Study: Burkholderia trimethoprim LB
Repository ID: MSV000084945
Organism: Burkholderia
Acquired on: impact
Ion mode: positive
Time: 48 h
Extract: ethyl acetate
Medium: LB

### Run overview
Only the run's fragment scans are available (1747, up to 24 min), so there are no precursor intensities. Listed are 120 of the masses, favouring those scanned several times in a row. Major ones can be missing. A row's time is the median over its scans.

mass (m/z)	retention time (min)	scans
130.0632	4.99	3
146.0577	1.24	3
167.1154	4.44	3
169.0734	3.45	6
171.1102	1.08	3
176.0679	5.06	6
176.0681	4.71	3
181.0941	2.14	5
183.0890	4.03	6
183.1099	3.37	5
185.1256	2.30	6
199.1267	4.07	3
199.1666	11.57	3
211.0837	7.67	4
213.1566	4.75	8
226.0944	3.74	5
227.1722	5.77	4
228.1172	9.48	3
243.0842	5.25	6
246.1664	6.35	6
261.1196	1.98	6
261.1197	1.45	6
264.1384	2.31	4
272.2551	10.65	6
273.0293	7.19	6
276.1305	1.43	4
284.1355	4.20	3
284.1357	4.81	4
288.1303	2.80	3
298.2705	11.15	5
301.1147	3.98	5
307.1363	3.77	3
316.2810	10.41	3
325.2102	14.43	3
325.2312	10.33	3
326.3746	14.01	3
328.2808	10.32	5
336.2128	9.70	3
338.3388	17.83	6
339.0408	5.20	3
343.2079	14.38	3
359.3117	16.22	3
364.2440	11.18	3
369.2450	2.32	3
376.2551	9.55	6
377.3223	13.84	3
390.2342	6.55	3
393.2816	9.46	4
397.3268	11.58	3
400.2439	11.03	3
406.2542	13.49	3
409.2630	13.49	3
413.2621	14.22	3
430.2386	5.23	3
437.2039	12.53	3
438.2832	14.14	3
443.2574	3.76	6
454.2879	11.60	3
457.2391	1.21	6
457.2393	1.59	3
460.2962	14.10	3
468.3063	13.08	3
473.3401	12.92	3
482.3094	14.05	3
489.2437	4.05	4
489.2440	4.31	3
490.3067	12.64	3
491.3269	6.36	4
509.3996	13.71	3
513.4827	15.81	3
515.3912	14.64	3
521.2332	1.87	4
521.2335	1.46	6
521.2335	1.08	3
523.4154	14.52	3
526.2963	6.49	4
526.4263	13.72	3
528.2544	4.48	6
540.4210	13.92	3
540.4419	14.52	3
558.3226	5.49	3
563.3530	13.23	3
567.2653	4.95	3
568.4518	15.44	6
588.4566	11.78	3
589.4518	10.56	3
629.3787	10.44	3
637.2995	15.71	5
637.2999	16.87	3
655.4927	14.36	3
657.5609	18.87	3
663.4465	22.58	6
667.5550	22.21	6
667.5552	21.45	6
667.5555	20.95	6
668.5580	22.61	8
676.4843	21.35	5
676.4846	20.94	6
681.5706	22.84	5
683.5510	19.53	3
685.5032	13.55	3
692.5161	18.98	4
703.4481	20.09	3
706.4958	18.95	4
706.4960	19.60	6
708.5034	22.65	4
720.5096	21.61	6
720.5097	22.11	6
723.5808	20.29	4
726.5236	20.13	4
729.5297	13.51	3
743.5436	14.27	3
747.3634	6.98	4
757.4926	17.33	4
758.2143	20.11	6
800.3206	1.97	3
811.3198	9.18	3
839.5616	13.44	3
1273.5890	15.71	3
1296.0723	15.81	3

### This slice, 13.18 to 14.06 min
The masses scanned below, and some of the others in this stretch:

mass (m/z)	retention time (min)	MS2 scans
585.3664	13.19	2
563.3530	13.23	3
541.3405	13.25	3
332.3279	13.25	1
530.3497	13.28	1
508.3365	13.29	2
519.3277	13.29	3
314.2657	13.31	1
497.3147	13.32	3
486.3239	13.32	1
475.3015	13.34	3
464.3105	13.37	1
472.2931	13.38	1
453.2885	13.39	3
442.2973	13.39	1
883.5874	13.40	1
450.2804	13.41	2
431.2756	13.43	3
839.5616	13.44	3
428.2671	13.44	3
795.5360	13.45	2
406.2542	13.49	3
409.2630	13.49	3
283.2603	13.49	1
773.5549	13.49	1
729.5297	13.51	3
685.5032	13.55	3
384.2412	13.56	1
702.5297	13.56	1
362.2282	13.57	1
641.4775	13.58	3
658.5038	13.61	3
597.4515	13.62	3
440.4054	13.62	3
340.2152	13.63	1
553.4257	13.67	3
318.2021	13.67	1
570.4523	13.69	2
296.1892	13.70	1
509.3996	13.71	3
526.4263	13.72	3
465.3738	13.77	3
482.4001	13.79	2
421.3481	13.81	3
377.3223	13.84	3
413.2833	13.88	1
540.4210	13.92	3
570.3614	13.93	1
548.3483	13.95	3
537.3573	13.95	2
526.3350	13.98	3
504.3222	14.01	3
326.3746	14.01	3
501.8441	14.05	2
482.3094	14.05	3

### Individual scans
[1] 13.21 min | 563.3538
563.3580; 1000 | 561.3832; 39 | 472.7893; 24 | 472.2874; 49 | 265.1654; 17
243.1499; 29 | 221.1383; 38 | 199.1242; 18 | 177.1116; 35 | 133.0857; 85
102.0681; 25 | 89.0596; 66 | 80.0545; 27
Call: Losses from the precursor: C3H9NO2 to 472.2874. Fragments with one fitting formula: 89.0596 C4H9O2+. Possible markers: 89.0596 (polyethylene glycol unit).

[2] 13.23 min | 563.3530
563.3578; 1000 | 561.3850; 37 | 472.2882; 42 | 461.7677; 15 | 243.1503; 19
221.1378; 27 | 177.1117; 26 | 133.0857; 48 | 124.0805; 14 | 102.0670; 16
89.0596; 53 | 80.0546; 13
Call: Losses from the precursor: C3H9NO2 to 472.2882. Fragments with one fitting formula: 89.0596 C4H9O2+. Possible markers: 89.0596 (polyethylene glycol unit).

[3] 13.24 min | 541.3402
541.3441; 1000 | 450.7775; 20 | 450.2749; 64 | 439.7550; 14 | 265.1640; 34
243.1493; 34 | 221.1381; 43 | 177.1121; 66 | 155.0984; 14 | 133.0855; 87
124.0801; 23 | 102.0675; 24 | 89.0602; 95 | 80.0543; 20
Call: Losses from the precursor: C3H9NO2 to 450.2749. Fragments with one fitting formula: 89.0602 C4H9O2+. Possible markers: 89.0602 (polyethylene glycol unit).

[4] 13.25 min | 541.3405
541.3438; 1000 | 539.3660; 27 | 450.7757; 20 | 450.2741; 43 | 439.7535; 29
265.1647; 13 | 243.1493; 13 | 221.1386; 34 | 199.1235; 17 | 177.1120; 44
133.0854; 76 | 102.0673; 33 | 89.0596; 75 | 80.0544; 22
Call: Losses from the precursor: C3H9NO2 to 450.2741. Fragments with one fitting formula: 89.0596 C4H9O2+. Possible markers: 89.0596 (polyethylene glycol unit).

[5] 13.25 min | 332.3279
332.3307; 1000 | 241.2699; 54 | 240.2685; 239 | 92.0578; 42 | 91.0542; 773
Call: [M]+ of C23H42N; probably Benzyl-dimethyl-tetradecylammonium, CCCCCCCCCCCCCC[N+](C)(C)Cc1ccccc1 or a near isomer. This scan alone may not settle the call.

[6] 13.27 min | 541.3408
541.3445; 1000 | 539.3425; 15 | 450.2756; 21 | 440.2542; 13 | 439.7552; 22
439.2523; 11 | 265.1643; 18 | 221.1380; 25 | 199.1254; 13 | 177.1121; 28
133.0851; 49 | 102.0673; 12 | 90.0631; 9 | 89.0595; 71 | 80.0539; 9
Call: Losses from the precursor: C3H9NO2 to 450.2756. Fragments with one fitting formula: 89.0595 C4H9O2+. Possible markers: 89.0595 (polyethylene glycol unit).

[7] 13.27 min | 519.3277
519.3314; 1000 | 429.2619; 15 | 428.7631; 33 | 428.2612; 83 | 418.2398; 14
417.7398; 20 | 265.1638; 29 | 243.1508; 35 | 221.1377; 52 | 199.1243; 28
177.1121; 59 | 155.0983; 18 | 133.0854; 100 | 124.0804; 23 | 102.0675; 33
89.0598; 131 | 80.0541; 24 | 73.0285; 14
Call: Losses from the precursor: C3H9NO2 to 428.2612. Fragments with one fitting formula: 89.0598 C4H9O2+, 73.0285 C3H5O2+. Possible markers: 89.0598 (polyethylene glycol unit). Candidate ion formulas, none certain: C25H47N2O9+ 0.16.

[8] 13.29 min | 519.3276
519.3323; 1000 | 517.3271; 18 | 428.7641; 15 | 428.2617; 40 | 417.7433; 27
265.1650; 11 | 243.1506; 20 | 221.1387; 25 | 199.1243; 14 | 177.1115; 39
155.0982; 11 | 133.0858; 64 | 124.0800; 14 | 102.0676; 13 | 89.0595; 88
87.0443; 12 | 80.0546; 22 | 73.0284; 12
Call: Losses from the precursor: C3H9NO2 to 428.2617. Fragments with one fitting formula: 89.0595 C4H9O2+, 87.0443 C4H7O2+, 73.0284 C3H5O2+. Possible markers: 89.0595 (polyethylene glycol unit).

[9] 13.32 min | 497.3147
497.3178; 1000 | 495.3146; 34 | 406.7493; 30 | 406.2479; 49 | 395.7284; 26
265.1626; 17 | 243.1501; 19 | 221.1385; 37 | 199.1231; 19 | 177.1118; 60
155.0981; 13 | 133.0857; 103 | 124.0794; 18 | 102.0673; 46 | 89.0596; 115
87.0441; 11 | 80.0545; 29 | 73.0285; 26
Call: Fragments with one fitting formula: 89.0596 C4H9O2+, 87.0441 C4H7O2+, 73.0285 C3H5O2+. Possible markers: 89.0596 (polyethylene glycol unit).

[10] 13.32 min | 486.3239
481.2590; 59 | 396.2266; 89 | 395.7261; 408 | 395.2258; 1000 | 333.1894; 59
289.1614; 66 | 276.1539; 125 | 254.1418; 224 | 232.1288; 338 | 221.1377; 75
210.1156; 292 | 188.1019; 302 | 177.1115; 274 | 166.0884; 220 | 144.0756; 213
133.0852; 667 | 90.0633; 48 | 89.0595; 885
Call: Fragments with one fitting formula: 144.0756 C5H10N3O2+, 89.0595 C4H9O2+. Possible markers: 89.0595 (polyethylene glycol unit).

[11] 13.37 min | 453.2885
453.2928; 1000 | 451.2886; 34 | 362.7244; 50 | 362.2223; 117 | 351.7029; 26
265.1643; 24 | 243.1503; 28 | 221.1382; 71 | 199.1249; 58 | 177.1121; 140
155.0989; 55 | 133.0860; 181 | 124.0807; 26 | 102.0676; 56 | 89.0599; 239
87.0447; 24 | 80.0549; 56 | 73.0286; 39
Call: Losses from the precursor: C3H9NO2 to 362.2223. Fragments with one fitting formula: 89.0599 C4H9O2+, 87.0447 C4H7O2+, 73.0286 C3H5O2+. Possible markers: 89.0599 (polyethylene glycol unit).

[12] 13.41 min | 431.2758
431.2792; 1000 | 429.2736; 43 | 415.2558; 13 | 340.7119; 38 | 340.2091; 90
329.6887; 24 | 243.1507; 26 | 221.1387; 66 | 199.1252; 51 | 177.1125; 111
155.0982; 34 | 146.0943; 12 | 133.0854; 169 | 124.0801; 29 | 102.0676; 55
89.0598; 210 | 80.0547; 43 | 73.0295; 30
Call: Fragments with one fitting formula: 89.0598 C4H9O2+, 73.0295 C3H5O2+. Possible markers: 89.0598 (polyethylene glycol unit).

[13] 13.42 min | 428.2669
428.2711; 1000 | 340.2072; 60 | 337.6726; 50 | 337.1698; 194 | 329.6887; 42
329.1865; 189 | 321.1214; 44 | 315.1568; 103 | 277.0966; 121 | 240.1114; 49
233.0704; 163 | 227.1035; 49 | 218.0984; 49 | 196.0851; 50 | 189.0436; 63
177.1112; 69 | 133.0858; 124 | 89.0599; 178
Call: Fragments with one fitting formula: 89.0599 C4H9O2+. Possible markers: 89.0599 (polyethylene glycol unit).

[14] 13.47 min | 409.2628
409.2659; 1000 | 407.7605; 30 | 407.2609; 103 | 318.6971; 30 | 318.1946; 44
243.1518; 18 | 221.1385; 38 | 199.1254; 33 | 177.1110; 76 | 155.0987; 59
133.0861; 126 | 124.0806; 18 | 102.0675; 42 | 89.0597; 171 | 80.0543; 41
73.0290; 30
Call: Fragments with one fitting formula: 89.0597 C4H9O2+, 73.0290 C3H5O2+. Possible markers: 89.0597 (polyethylene glycol unit).

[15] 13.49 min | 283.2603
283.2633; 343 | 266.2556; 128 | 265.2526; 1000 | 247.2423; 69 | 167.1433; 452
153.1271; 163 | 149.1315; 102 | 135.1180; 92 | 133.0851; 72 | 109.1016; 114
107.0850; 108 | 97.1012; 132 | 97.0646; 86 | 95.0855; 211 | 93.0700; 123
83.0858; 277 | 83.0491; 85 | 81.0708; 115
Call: Tentative composition C18H35O2+.

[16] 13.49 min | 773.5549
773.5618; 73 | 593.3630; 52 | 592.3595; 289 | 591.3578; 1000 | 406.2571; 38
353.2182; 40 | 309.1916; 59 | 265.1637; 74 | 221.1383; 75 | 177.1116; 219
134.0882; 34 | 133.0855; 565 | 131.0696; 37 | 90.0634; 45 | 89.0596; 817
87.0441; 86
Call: Fragments with one fitting formula: 89.0596 C4H9O2+, 87.0441 C4H7O2+. Possible markers: 89.0596 (polyethylene glycol unit).

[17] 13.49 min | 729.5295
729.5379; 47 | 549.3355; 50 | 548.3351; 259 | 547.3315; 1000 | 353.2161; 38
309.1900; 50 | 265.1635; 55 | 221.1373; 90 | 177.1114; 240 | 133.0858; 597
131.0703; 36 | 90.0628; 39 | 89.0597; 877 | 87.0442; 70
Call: C37H77O13+; most likely C37H76O13 as [M+H]+. No structure assigned.
Ranked candidates for C37H76O13 [M+H]+: CCCCCCCCCCCC(C)OCCOCCOCCOCCOCCOCCOCCOCCOCCOCCOCCOCCO (in silico): 0.12 | CCCCCCCCCCCCCOCCOCCOCCOCCOCCOCCOCCOCCOCCOCCOCCOCCO: 0.08 | CCCCCCCC(CCCCC)OCCOCCOCCOCCOCCOCCOCCOCCOCCOCCOCCOCCO: 0.04 | CCCCCCC(CCCCC)COCCOCCOCCOCCOCCOCCOCCOCCOCCOCCOCCOCCO: 0.03 | other: 0.73

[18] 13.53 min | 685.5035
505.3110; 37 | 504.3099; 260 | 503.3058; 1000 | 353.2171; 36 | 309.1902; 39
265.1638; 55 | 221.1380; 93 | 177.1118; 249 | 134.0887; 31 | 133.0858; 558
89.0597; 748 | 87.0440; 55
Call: Assigned product ions: 503.3058 C22H47O12+, 89.0597 C4H9O2+. C35H73O12+; most likely C35H72O12 as [M+H]+. No structure assigned. Class: Organooxygen compounds.
Ranked candidates for C35H72O12 [M+H]+: CCCCCCCCCCCCCOCCOCCOCCOCCOCCOCCOCCOCCOCCOCCOCCO: 0.13 | CCCCCCCCCCCC(C)OCCOCCOCCOCCOCCOCCOCCOCCOCCOCCOCCO (in silico): 0.08 | other: 0.79

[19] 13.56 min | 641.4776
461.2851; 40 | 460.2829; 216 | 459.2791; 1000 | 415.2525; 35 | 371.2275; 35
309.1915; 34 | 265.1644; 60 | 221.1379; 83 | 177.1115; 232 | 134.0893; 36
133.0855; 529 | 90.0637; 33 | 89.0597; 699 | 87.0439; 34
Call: C33H69O11+; most likely C33H68O11 as [M+H]+. No structure assigned. Class: Organooxygen compounds.
Ranked candidates for C33H68O11 [M+H]+: CCCCCCCCCCCC(C)OCCOCCOCCOCCOCCOCCOCCOCCOCCOCCO: 0.24 | C13-Alcohol-10-ethoxylate, CCCCCCCCCCCCCOCCOCCOCCOCCOCCOCCOCCOCCOCCOCCO: 0.04 | other: 0.72

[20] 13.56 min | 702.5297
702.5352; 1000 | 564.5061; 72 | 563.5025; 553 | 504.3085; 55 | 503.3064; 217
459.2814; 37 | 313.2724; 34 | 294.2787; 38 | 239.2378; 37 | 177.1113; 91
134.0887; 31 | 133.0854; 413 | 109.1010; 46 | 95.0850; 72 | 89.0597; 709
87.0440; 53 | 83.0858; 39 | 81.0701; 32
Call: Appears at about the same time as scan 18, and the two masses fit one molecule, C35H72O12, as [M+H]+ there and [M+NH4]+ here. The ion is then C35H76NO12+.
Ranked candidates for C35H72O12 [M+NH4]+: CCCCCCCCCCCCCOCCOCCOCCOCCOCCOCCOCCOCCOCCOCCOCCO: 0.46 | CC(C)CCCCCCCCCCOCCOCCOCCOCCOCCOCCOCCOCCOCCOCCOCCO: 0.04 | other: 0.50

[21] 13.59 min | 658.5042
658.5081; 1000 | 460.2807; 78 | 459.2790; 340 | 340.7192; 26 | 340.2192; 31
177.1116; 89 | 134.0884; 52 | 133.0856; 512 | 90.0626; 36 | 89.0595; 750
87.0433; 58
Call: Elutes with scan 19, and together they fit one molecule, C33H68O11, as [M+H]+ there and [M+NH4]+ here. The ion is then C33H72NO11+.
Ranked candidates for C33H68O11 [M+NH4]+: C13-Alcohol-10-ethoxylate, CCCCCCCCCCCCCOCCOCCOCCOCCOCCOCCOCCOCCOCCOCCO: 0.23 | CCCCCCCCCCCC(C)OCCOCCOCCOCCOCCOCCOCCOCCOCCOCCO: 0.20 | CC(C)CCCCCCCCCCOCCOCCOCCOCCOCCOCCOCCOCCOCCOCCO: 0.05 | other: 0.52

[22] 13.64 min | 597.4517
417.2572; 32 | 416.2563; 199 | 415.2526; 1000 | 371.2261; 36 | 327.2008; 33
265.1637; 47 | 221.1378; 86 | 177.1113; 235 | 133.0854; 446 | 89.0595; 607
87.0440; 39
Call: Fragments: 415.2526 C18H39O10+, 177.1113 C8H17O4+, 133.0854 C6H13O3+, 89.0595 C4H9O2+. C31H65O10+; most likely C31H64O10 as [M+H]+. No structure assigned.
Ranked candidates for C31H64O10 [M+H]+: CCCCCCCC(CCCCC)OCCOCCOCCOCCOCCOCCOCCOCCOCCO: 0.07 | CCCCCCCCCCCC(C)OCCOCCOCCOCCOCCOCCOCCOCCOCCO (in silico): 0.06 | CCCCCCCCCCCCCOCCOCCOCCOCCOCCOCCOCCOCCOCCO: 0.05 | other: 0.82

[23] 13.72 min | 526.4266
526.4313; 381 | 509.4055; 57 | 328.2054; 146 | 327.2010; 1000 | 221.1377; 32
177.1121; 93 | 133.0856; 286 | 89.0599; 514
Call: C27H60NO8+; most likely C27H56O8 as [M+NH4]+. No structure assigned. Class: Organooxygen compounds.

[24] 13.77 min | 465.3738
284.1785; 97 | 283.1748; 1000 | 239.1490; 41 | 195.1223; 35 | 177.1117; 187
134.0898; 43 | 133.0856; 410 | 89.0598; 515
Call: C25H53O7+; most likely C25H52O7 as [M+H]+. No structure assigned. This scan alone may not settle the call.
Ranked candidates for C25H52O7 [M+H]+: CCCCCCCCCCCCCOCCOCCOCCOCCOCCOCCO: 0.28 | CC(C)CCCCCCCCCCOCCOCCOCCOCCOCCOCCO: 0.11 | other: 0.61

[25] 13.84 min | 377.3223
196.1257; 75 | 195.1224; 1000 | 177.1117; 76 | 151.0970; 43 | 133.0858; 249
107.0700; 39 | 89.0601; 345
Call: Tentatively 2-[2-[2-(2-tridecoxyethoxy)ethoxy]ethoxy]ethanol, CCCCCCCCCCCCCOCCOCCOCCOCCO or a related isomer (C21H44O5, [M+H]+).

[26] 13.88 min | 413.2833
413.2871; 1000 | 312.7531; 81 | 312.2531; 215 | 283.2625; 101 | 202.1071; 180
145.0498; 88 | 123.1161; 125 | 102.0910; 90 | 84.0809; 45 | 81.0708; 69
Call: Fragments with one fitting formula: 84.0809 C5H10N+, 81.0708 C6H9+. Possible markers: 84.0809 (lysine or pipecolate immonium).

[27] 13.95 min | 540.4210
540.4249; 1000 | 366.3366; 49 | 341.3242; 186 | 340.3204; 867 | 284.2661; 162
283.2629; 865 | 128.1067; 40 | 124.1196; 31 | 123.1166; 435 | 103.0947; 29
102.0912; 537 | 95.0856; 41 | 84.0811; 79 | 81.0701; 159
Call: C31H58NO6+; most likely C31H57NO6 as [M+H]+. No structure assigned.
Ranked candidates for C31H57NO6 [M+H]+: CCCCCCCCCCCCCCCC(=O)OCCN1C(C)(C)CC(OC(=O)CCC(=O)O)CC1(C)C (in silico): 0.18 | other: 0.82

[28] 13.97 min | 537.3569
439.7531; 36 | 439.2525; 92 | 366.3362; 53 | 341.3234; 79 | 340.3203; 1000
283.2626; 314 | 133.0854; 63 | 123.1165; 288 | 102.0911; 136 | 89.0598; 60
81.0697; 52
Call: Fragments with one fitting formula: 123.1165 C9H15+, 89.0598 C4H9O2+, 81.0697 C6H9+.

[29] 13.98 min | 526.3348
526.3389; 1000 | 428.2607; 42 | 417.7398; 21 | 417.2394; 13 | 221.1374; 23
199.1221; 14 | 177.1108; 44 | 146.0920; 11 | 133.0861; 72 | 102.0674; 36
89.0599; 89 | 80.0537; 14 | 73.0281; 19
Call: Fragments with one fitting formula: 89.0599 C4H9O2+, 73.0281 C3H5O2+. Possible markers: 89.0599 (polyethylene glycol unit).

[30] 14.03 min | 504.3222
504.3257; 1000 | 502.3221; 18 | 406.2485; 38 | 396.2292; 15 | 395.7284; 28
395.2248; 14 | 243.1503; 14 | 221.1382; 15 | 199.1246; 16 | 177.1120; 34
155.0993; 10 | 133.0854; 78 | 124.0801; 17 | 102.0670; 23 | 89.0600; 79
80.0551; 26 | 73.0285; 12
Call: Fragments with one fitting formula: 89.0600 C4H9O2+, 73.0285 C3H5O2+. Possible markers: 89.0600 (polyethylene glycol unit).

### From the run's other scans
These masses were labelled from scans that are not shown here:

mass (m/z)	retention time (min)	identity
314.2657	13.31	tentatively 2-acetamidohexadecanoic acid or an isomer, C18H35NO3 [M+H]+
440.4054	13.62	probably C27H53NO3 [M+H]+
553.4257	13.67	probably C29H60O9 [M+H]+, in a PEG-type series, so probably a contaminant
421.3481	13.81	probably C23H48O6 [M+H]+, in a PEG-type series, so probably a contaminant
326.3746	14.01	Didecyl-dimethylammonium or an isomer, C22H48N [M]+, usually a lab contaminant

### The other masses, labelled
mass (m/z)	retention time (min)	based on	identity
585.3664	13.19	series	probably a PEG-type polymer or detergent, in a series with steps of C2H4O
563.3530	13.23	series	probably a PEG-type polymer or detergent, in a series with steps of C2H4O
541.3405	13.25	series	probably a PEG-type polymer or detergent, in a series with steps of C2H4O
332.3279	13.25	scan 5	likely Benzyl-dimethyl-tetradecylammonium or an isomer, C23H42N [M]+, usually a lab contaminant
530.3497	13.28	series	probably a PEG-type polymer or detergent, in a series with steps of C2H4O
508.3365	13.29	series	probably a PEG-type polymer or detergent, in a series with steps of C2H4O
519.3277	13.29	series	probably a PEG-type polymer or detergent, in a series with steps of C2H4O
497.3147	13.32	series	probably a PEG-type polymer or detergent, in a series with steps of C2H4O
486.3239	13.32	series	probably a PEG-type polymer or detergent, in a series with steps of C2H4O
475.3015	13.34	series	probably a PEG-type polymer or detergent, in a series with steps of C2H4O
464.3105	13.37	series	probably a PEG-type polymer or detergent, in a series with steps of C2H4O
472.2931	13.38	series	probably a PEG-type polymer or detergent, in a series with steps of C2H4O
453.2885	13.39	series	probably a PEG-type polymer or detergent, in a series with steps of C2H4O
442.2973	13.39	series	probably a PEG-type polymer or detergent, in a series with steps of C2H4O
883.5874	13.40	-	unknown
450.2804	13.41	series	probably a PEG-type polymer or detergent, in a series with steps of C2H4O
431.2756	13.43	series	probably a PEG-type polymer or detergent, in a series with steps of C2H4O
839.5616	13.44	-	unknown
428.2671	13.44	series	probably a PEG-type polymer or detergent, in a series with steps of C2H4O
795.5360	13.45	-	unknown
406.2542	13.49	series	probably a PEG-type polymer or detergent, in a series with steps of C2H4O
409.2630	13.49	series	probably a PEG-type polymer or detergent, in a series with steps of C2H4O
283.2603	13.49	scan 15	tentatively C18H35O2+
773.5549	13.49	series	probably a PEG-type polymer or detergent, in a series with steps of C2H4O
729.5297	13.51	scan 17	probably C37H76O13 [M+H]+, in a PEG-type series, so probably a contaminant
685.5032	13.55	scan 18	probably C35H72O12 [M+H]+, in a PEG-type series, so probably a contaminant
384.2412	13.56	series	probably a PEG-type polymer or detergent, in a series with steps of C2H4O
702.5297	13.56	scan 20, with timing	probably [M+NH4]+ of the molecule that gives 685.5032 (C35H72O12), in a PEG-type series, so probably a contaminant
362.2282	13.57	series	probably a PEG-type polymer or detergent, in a series with steps of C2H4O
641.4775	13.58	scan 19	probably C33H68O11 [M+H]+, in a PEG-type series, so probably a contaminant
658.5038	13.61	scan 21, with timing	probably [M+NH4]+ of the molecule that gives 641.4775 (C33H68O11), in a PEG-type series, so probably a contaminant
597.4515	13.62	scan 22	probably C31H64O10 [M+H]+, in a PEG-type series, so probably a contaminant
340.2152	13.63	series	probably a PEG-type polymer or detergent, in a series with steps of C2H4O
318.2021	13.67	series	probably a PEG-type polymer or detergent, in a series with steps of C2H4O
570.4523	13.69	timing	probably [M+NH4]+ of the molecule that gives 553.4257 (C29H60O9), in a PEG-type series, so probably a contaminant
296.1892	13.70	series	probably a PEG-type polymer or detergent, in a series with steps of C2H4O
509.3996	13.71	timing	probably [M+H]+ of the molecule that gives 526.4263 (C27H56O8)
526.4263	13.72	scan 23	probably C27H56O8 [M+NH4]+
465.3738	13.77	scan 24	probably C25H52O7 [M+H]+, in a PEG-type series, so probably a contaminant
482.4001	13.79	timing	probably [M+NH4]+ of the molecule that gives 465.3738 (C25H52O7), in a PEG-type series, so probably a contaminant
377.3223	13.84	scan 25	tentatively 2-[2-[2-(2-tridecoxyethoxy)ethoxy]ethoxy]ethanol or an isomer, C21H44O5 [M+H]+, usually a lab contaminant
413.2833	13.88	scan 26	unknown
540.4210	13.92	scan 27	probably C31H57NO6 [M+H]+
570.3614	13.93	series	probably a PEG-type polymer or detergent, in a series with steps of C2H4O
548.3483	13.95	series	probably a PEG-type polymer or detergent, in a series with steps of C2H4O
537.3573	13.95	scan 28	unknown
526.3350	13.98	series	probably a PEG-type polymer or detergent, in a series with steps of C2H4O
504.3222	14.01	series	probably a PEG-type polymer or detergent, in a series with steps of C2H4O
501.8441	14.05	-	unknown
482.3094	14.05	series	probably a PEG-type polymer or detergent, in a series with steps of C2H4O

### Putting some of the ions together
- At 13.55 min, 2 masses probably come from one molecule, C35H72O12, in a PEG-type series, so probably a contaminant: 685.5032 [M+H]+ and 702.5297 [M+NH4]+.
- At 13.58 min, 2 masses probably come from one molecule, C33H68O11, in a PEG-type series, so probably a contaminant: 641.4775 [M+H]+ and 658.5038 [M+NH4]+.
- At 13.67 min, 2 masses probably come from one molecule, C29H60O9, in a PEG-type series, so probably a contaminant: 553.4257 [M+H]+ and 570.4523 [M+NH4]+.
- At 13.72 min, 2 masses probably come from one molecule, C27H56O8: 526.4263 [M+NH4]+ and 509.3996 [M+H]+.
- At 13.77 min, 2 masses probably come from one molecule, C25H52O7, in a PEG-type series, so probably a contaminant: 465.3738 [M+H]+ and 482.4001 [M+NH4]+.